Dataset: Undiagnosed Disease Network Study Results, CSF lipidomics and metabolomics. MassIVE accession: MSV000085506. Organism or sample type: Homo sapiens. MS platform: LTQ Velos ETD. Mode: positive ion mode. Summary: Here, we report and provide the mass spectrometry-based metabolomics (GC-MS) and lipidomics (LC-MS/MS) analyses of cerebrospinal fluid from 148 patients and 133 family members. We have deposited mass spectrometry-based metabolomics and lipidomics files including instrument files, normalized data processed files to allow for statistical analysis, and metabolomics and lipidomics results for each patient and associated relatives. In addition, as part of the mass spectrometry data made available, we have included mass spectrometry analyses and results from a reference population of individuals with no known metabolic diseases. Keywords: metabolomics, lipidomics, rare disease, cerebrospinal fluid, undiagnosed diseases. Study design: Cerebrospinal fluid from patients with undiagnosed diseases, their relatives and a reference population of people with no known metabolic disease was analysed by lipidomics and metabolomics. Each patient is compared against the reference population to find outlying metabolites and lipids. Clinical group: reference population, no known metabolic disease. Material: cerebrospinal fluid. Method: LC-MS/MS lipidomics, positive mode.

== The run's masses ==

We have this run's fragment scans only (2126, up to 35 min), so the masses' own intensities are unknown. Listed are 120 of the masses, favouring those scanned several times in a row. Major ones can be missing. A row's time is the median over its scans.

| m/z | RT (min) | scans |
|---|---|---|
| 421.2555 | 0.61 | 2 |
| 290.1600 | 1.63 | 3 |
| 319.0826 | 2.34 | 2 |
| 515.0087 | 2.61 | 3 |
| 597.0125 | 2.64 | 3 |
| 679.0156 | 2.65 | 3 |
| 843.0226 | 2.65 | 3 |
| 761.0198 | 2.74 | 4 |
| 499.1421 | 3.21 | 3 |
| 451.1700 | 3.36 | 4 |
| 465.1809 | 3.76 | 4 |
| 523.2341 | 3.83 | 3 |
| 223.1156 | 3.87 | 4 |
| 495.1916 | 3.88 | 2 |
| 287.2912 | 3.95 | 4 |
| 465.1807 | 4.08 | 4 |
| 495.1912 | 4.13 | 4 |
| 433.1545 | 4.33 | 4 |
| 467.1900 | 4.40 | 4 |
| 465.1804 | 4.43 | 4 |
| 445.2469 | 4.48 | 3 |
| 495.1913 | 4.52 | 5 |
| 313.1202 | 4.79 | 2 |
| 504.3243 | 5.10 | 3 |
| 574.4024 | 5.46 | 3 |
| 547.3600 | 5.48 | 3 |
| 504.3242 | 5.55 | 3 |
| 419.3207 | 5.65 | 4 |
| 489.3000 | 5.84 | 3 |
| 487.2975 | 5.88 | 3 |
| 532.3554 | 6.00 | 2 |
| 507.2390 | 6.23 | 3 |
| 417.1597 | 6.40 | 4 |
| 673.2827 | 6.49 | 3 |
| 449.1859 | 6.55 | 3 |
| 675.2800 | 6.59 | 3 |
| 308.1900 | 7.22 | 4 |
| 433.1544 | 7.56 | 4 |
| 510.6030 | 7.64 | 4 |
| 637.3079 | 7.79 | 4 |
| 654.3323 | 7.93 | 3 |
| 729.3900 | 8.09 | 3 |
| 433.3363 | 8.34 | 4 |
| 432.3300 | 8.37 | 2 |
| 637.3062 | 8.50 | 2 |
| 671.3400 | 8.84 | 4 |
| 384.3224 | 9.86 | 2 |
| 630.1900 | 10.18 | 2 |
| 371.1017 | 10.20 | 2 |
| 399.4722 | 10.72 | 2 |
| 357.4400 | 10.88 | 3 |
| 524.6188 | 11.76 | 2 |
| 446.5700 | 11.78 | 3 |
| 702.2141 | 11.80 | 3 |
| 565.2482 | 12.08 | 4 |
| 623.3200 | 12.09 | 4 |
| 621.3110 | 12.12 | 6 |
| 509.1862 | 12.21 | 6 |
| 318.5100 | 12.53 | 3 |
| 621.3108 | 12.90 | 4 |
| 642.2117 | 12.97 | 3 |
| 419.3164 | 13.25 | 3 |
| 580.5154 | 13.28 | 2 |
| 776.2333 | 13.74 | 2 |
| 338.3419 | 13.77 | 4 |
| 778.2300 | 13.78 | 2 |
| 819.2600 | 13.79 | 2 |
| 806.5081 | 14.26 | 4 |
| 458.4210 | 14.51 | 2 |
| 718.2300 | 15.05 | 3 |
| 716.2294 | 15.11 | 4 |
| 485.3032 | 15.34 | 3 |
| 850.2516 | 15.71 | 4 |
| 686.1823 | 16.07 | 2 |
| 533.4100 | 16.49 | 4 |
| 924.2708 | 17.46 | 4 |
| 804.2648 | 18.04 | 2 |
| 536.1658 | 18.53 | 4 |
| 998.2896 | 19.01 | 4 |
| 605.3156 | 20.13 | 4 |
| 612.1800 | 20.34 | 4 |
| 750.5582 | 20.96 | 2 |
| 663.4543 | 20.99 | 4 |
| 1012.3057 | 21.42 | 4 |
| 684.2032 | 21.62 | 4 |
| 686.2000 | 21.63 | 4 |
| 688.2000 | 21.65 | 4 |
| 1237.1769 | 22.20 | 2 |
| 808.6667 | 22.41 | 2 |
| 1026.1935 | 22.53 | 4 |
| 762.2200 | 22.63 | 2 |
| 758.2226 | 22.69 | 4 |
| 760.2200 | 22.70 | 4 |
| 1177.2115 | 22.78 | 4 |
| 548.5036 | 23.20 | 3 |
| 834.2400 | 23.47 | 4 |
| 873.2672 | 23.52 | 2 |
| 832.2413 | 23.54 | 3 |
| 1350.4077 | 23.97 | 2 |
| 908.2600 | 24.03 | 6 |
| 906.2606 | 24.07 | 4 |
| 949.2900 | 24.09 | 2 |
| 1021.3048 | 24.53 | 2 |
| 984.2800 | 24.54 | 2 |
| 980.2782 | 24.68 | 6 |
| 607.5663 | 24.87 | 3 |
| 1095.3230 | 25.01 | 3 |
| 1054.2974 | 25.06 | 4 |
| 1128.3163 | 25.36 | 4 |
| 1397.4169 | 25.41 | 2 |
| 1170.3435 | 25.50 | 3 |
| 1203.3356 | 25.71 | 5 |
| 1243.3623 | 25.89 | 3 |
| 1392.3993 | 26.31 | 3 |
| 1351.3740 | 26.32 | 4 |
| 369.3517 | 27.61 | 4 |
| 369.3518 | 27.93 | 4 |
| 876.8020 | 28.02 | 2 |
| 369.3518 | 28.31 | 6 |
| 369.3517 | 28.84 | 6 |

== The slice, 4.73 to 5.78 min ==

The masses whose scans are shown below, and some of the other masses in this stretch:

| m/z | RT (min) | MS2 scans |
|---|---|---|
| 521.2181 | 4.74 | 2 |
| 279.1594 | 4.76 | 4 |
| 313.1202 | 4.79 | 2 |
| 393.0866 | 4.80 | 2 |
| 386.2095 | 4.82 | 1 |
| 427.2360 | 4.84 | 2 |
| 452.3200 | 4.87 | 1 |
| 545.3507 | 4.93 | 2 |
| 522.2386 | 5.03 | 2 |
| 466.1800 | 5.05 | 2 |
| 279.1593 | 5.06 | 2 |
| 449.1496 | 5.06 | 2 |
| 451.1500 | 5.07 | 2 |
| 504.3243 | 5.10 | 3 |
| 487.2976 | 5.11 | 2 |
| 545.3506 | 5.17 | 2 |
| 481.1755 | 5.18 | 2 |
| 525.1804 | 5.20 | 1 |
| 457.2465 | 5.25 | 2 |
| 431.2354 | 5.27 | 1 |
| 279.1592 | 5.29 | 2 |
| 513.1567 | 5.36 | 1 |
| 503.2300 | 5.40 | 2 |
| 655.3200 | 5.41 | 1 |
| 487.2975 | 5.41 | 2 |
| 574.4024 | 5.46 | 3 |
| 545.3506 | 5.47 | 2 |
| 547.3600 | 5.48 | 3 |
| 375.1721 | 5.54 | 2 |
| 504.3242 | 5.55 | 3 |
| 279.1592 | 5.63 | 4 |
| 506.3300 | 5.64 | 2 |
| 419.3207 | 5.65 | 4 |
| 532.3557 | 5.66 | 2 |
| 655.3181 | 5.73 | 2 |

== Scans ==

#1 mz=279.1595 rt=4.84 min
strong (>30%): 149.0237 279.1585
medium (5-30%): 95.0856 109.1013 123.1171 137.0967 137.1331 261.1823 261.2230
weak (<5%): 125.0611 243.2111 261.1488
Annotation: Ion C16H23O4+, likely [M+H]+ of C16H22O4; structure open. Likely class: Benzene and substituted derivatives.
Chance of each structure for C16H22O4 [M+H]+:
- Dibutyl phthalate, CCCCOC(=O)c1ccccc1C(=O)OCCCC, p=0.20
- Diisobutyl phthalate, CC(C)COC(=O)c1ccccc1C(=O)OCC(C)C, p=0.11
- MEHP, CCCCC(CC)COC(=O)c1ccccc1C(=O)O, p=0.06
- Octyl hydrogen phthalate, CCCCCCCCOC(=O)c1ccccc1C(=O)O, p=0.04
- something else, p=0.59
Annotated peaks:
- 95.0856 C7H11+
- 109.1013 C8H13+
- 123.1171 C9H15+
- 137.0967 C9H13O+
- 137.1331 C10H17+
- 149.0237 C8H5O3+
- 261.1488 C16H21O3+ (H2O lost)
- 279.1585 C16H23O4+ (precursor)

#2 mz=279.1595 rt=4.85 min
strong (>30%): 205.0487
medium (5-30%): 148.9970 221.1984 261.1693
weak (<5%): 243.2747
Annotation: The ion is C16H23O4+. This scan alone may not settle the call. Some main peaks are unassigned, so the spectrum may be mixed.

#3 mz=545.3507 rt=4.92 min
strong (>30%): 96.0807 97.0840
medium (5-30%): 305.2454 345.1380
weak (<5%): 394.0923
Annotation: Best ion formula, uncertain: C31H50N2O4P+. Another ion of the same compound would help confirm this.
Annotated peaks:
- 96.0807 C6H10N+
- 345.1380 C18H22N2O3P+

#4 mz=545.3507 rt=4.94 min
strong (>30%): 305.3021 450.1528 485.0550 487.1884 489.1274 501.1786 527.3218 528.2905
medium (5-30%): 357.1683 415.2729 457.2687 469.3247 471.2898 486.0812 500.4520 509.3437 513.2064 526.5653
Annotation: Best ion formula, uncertain: C31H50N2O4P+. Another ion of the same compound would help confirm this.

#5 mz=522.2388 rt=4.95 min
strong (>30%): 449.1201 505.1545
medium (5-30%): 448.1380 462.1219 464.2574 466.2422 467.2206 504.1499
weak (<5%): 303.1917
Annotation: Best ion formula, uncertain: C32H32N3O4+. This scan alone may not settle the call. Some main peaks are unassigned, so the spectrum may be mixed.

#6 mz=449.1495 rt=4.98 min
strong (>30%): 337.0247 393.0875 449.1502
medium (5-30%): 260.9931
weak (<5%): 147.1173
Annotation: Candidate ion formulas, none certain: C19H31O8P2+ 0.44. Mass differences fit C4H8 to 393.0875.

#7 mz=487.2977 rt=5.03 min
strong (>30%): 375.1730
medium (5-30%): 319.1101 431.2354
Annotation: Tentatively CC(C)(C)c1cc2c(c(C(C)(C)C)c1)OP(=O)(O)Oc1c(cc(C(C)(C)C)cc1C(C)(C)C)C2 (C29H43O4P, [M+H]+).
Chance of each structure for C29H43O4P [M+H]+:
- CC(C)(C)c1cc2c(c(C(C)(C)C)c1)OP(=O)(O)Oc1c(cc(C(C)(C)C)cc1C(C)(C)C)C2, p=0.54
- CC(C)(C)c1ccc2c(C(C)(C)C)c1Cc1c(C(C)(C)C)ccc(c1C(C)(C)C)OP(=O)(O)O2, p=0.04
- COP1(=O)Oc2c(cc(C(C)(C)C)cc2C(C)(C)C)-c2cc(C(C)(C)C)cc(C(C)(C)C)c2O1, p=0.04
- CC(C)(C)c1cc2c(c(C(C)(C)C)c1)Cc1c(cc(C(C)(C)C)cc1C(C)(C)C)OP(=O)(O)O2, p=0.04
- something else, p=0.34
Annotated peaks:
- 319.1101 C17H20O4P+
- 375.1730 C21H28O4P+
- 431.2354 C25H36O4P+ (C4H8 lost)

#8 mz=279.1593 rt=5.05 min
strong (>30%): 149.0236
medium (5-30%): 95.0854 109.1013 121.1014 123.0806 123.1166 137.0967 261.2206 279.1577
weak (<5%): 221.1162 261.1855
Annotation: Ion C16H23O4+, likely [M+H]+ of C16H22O4; structure open.
Annotated peaks:
- 95.0854 C7H11+
- 109.1013 C8H13+
- 121.1014 C9H13+
- 123.0806 C8H11O+
- 123.1166 C9H15+
- 137.0967 C9H13O+
- 149.0236 C8H5O3+
- 279.1577 C16H23O4+ (precursor)

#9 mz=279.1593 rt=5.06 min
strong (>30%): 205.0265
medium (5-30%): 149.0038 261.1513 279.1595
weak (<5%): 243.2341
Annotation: The ion is C16H23O4+. This scan alone may not settle the call. Some main peaks are unassigned, so the spectrum may be mixed.

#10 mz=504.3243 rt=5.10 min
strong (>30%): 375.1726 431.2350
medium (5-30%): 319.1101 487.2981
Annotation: Elutes with scan 7, and together they fit one molecule, C29H43O4P, as [M+H]+ there and [M+NH4]+ here. The ion is then C29H47NO4P+.
Chance of each structure for C29H43O4P [M+NH4]+:
- CC(C)(C)c1cc2c(c(C(C)(C)C)c1)OP(=O)(O)Oc1c(cc(C(C)(C)C)cc1C(C)(C)C)C2, p=0.47
- something else, p=0.53
Annotated peaks:
- 319.1101 C17H20O4P+
- 375.1726 C21H28O4P+
- 431.2350 C25H36O4P+ (C4H11N lost)
- 487.2981 C29H44O4P+ (NH3 lost)

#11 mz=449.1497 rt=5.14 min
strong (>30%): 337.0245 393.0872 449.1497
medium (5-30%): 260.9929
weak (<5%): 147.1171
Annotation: Candidate ion formulas, none certain: C19H31O8P2+ 0.44. Mass differences fit C4H8 to 393.0872.

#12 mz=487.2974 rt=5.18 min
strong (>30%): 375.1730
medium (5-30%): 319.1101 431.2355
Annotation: Tentatively CC(C)(C)c1cc2c(c(C(C)(C)C)c1)OP(=O)(O)Oc1c(cc(C(C)(C)C)cc1C(C)(C)C)C2 (C29H43O4P, [M+H]+).
Chance of each structure for C29H43O4P [M+H]+:
- CC(C)(C)c1cc2c(c(C(C)(C)C)c1)OP(=O)(O)Oc1c(cc(C(C)(C)C)cc1C(C)(C)C)C2, p=0.54
- CC(C)(C)c1ccc2c(C(C)(C)C)c1Cc1c(C(C)(C)C)ccc(c1C(C)(C)C)OP(=O)(O)O2, p=0.04
- COP1(=O)Oc2c(cc(C(C)(C)C)cc2C(C)(C)C)-c2cc(C(C)(C)C)cc(C(C)(C)C)c2O1, p=0.04
- CC(C)(C)c1cc2c(c(C(C)(C)C)c1)Cc1c(cc(C(C)(C)C)cc1C(C)(C)C)OP(=O)(O)O2, p=0.04
- something else, p=0.34
Annotated peaks:
- 319.1101 C17H20O4P+
- 375.1730 C21H28O4P+
- 431.2355 C25H36O4P+ (C4H8 lost)

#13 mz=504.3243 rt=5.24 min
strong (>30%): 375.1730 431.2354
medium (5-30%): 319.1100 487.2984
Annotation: This mass peaks at the same time as that of scan 7, and together they fit one molecule, C29H43O4P, as [M+H]+ there and [M+NH4]+ here. That would make the ion C29H47NO4P+.
Chance of each structure for C29H43O4P [M+NH4]+:
- CC(C)(C)c1cc2c(c(C(C)(C)C)c1)OP(=O)(O)Oc1c(cc(C(C)(C)C)cc1C(C)(C)C)C2, p=0.47
- something else, p=0.53
Annotated peaks:
- 319.1100 C17H20O4P+
- 375.1730 C21H28O4P+
- 431.2354 C25H36O4P+ (C4H11N lost)
- 487.2984 C29H44O4P+ (NH3 lost)

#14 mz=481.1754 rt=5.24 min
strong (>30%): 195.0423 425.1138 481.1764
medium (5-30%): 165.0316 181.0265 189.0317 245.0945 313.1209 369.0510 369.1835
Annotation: Candidate ion formulas, none certain: C20H35O9P2+ 0.39; C25H31NaO6P+ 0.16. Mass differences fit C4H8 to 425.1138.

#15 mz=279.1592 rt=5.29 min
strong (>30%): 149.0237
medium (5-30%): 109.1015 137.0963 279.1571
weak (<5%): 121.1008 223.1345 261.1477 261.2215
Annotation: Ion C16H23O4+, likely [M+H]+ of C16H22O4; structure open. Likely class: Benzene and substituted derivatives.
Annotated peaks:
- 109.1015 C8H13+
- 121.1008 C9H13+
- 137.0963 C9H13O+
- 149.0237 C8H5O3+
- 261.1477 C16H21O3+ (H2O lost)
- 279.1571 C16H23O4+ (precursor)

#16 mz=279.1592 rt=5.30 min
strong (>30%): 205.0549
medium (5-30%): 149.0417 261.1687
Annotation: The ion is C16H23O4+. This scan alone may not settle the call. Some main peaks are unassigned, so the spectrum may be mixed.

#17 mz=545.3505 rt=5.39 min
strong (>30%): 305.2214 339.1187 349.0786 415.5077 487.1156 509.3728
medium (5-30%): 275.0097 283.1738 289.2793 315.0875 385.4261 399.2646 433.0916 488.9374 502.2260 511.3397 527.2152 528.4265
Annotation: Best ion formula, uncertain: C31H50N2O4P+. Another ion of the same compound would help confirm this.

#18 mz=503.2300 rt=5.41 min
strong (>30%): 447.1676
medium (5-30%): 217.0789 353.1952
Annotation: Best ion formula, uncertain: C25H35N4O5S+. This scan alone may not settle the call.

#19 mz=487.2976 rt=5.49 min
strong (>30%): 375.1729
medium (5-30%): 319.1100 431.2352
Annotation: Tentatively CC(C)(C)c1cc2c(c(C(C)(C)C)c1)OP(=O)(O)Oc1c(cc(C(C)(C)C)cc1C(C)(C)C)C2 (C29H43O4P, [M+H]+).
Chance of each structure for C29H43O4P [M+H]+:
- CC(C)(C)c1cc2c(c(C(C)(C)C)c1)OP(=O)(O)Oc1c(cc(C(C)(C)C)cc1C(C)(C)C)C2, p=0.54
- CC(C)(C)c1ccc2c(C(C)(C)C)c1Cc1c(C(C)(C)C)ccc(c1C(C)(C)C)OP(=O)(O)O2, p=0.04
- COP1(=O)Oc2c(cc(C(C)(C)C)cc2C(C)(C)C)-c2cc(C(C)(C)C)cc(C(C)(C)C)c2O1, p=0.04
- CC(C)(C)c1cc2c(c(C(C)(C)C)c1)Cc1c(cc(C(C)(C)C)cc1C(C)(C)C)OP(=O)(O)O2, p=0.04
- something else, p=0.34
Annotated peaks:
- 319.1100 C17H20O4P+
- 375.1729 C21H28O4P+
- 431.2352 C25H36O4P+ (C4H8 lost)

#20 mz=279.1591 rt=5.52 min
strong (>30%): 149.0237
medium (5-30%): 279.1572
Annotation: Tentatively Dibutyl phthalate, CCCCOC(=O)c1ccccc1C(=O)OCCCC or a related isomer (C16H22O4, [M+H]+). Likely class: Benzene and substituted derivatives.
Annotated peaks:
- 149.0237 C8H5O3+
- 279.1572 C16H23O4+ (precursor)

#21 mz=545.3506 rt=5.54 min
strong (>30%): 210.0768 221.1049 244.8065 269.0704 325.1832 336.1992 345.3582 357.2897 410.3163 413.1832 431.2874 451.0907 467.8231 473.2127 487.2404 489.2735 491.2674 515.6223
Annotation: Best ion formula, uncertain: C31H50N2O4P+. Another ion of the same compound would help confirm this.

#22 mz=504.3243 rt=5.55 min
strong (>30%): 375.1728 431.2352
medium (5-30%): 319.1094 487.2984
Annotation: Best ion formula, uncertain: C29H47NO4P+.
Chance of each structure for C29H43O4P [M+NH4]+:
- CC(C)(C)c1cc2c(c(C(C)(C)C)c1)OP(=O)(O)Oc1c(cc(C(C)(C)C)cc1C(C)(C)C)C2, p=0.47
- something else, p=0.53
Annotated peaks:
- 319.1094 C17H20O4P+
- 375.1728 C21H28O4P+
- 431.2352 C25H36O4P+ (C4H11N lost)
- 487.2984 C29H44O4P+ (NH3 lost)

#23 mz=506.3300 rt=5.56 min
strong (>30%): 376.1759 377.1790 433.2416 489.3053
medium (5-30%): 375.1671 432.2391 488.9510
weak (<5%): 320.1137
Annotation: Best ion formula, uncertain: C29H47NO4P+. What was isolated is the M+2 isotope of that ion.

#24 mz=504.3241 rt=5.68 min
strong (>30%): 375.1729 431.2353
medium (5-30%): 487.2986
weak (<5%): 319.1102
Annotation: Best ion formula, uncertain: C29H47NO4P+.
Chance of each structure for C29H43O4P [M+NH4]+:
- CC(C)(C)c1cc2c(c(C(C)(C)C)c1)OP(=O)(O)Oc1c(cc(C(C)(C)C)cc1C(C)(C)C)C2, p=0.47
- something else, p=0.53
Annotated peaks:
- 319.1102 C17H20O4P+
- 375.1729 C21H28O4P+
- 431.2353 C25H36O4P+ (C4H11N lost)
- 487.2986 C29H44O4P+ (NH3 lost)

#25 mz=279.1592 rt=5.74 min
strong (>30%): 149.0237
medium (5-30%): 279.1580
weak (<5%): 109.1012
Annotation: Tentatively Dibutyl phthalate, CCCCOC(=O)c1ccccc1C(=O)OCCCC or a related isomer (C16H22O4, [M+H]+).
Annotated peaks:
- 109.1012 C8H13+
- 149.0237 C8H5O3+
- 279.1580 C16H23O4+ (precursor)

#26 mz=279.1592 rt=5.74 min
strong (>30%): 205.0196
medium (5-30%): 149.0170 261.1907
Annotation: The ion is C16H23O4+. This scan alone may not settle the call. Some main peaks are unassigned, so the spectrum may be mixed.

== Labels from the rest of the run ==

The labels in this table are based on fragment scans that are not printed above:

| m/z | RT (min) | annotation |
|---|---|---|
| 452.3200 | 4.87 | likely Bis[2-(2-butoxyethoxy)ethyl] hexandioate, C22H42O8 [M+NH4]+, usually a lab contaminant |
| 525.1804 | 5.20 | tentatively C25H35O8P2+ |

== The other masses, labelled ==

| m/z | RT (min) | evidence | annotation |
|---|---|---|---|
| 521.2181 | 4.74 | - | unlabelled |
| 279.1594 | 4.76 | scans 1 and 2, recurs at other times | probably C16H22O4 [M+H]+ (perhaps background, or a peak's tail) |
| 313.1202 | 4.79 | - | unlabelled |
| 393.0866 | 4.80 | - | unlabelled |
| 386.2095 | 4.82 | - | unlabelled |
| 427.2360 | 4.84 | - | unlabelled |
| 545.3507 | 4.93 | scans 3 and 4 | tentatively C31H50N2O4P+ |
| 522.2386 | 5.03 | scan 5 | tentatively C32H32N3O4+ (the spectrum may be mixed) |
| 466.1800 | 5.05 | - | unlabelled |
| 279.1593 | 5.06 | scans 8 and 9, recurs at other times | probably C16H22O4 [M+H]+ (perhaps background, or a peak's tail) |
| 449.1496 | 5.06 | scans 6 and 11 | unlabelled |
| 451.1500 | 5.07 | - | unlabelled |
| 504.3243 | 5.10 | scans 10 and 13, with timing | probably [M+NH4]+ of the molecule that gives 487.2976 (C29H43O4P), usually a lab contaminant |
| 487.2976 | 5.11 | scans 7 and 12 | tentatively CC(C)(C)c1cc2c(c(C(C)(C)C)c1)OP(=O)(O)Oc1c(cc(C(C)(C)C)cc1C(C)(C)C)C2, C29H43O4P [M+H]+, usually a lab contaminant |
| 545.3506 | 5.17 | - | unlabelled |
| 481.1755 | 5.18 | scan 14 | unlabelled |
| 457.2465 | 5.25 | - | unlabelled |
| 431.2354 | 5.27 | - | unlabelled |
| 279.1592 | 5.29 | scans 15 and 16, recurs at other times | probably C16H22O4 [M+H]+ (perhaps background, or a peak's tail) |
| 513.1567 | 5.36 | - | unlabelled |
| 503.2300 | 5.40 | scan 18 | tentatively C25H35N4O5S+ |
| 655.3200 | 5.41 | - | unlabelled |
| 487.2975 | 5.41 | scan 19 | tentatively CC(C)(C)c1cc2c(c(C(C)(C)C)c1)OP(=O)(O)Oc1c(cc(C(C)(C)C)cc1C(C)(C)C)C2, C29H43O4P [M+H]+, usually a lab contaminant |
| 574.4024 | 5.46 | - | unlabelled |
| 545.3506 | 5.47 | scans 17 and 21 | tentatively C31H50N2O4P+ |
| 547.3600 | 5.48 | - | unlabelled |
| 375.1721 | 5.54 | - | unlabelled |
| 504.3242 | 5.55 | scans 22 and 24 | tentatively C29H47NO4P+ |
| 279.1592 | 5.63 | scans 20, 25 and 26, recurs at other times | tentatively Dibutyl phthalate or an isomer, C16H22O4 [M+H]+, usually a lab contaminant (perhaps background, or a peak's tail) |
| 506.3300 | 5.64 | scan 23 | perhaps an isotope peak of C29H47NO4P+ |
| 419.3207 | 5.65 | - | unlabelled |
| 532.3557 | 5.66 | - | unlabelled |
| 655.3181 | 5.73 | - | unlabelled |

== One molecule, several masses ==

- At 5.11 min, 2 masses probably come from one molecule, tentatively CC(C)(C)c1cc2c(c(C(C)(C)C)c1)OP(=O)(O)Oc1c(cc(C(C)(C)C)cc1C(C)(C)C)C2 (C29H43O4P), usually a lab contaminant: 487.2976 [M+H]+ and 504.3243 [M+NH4]+.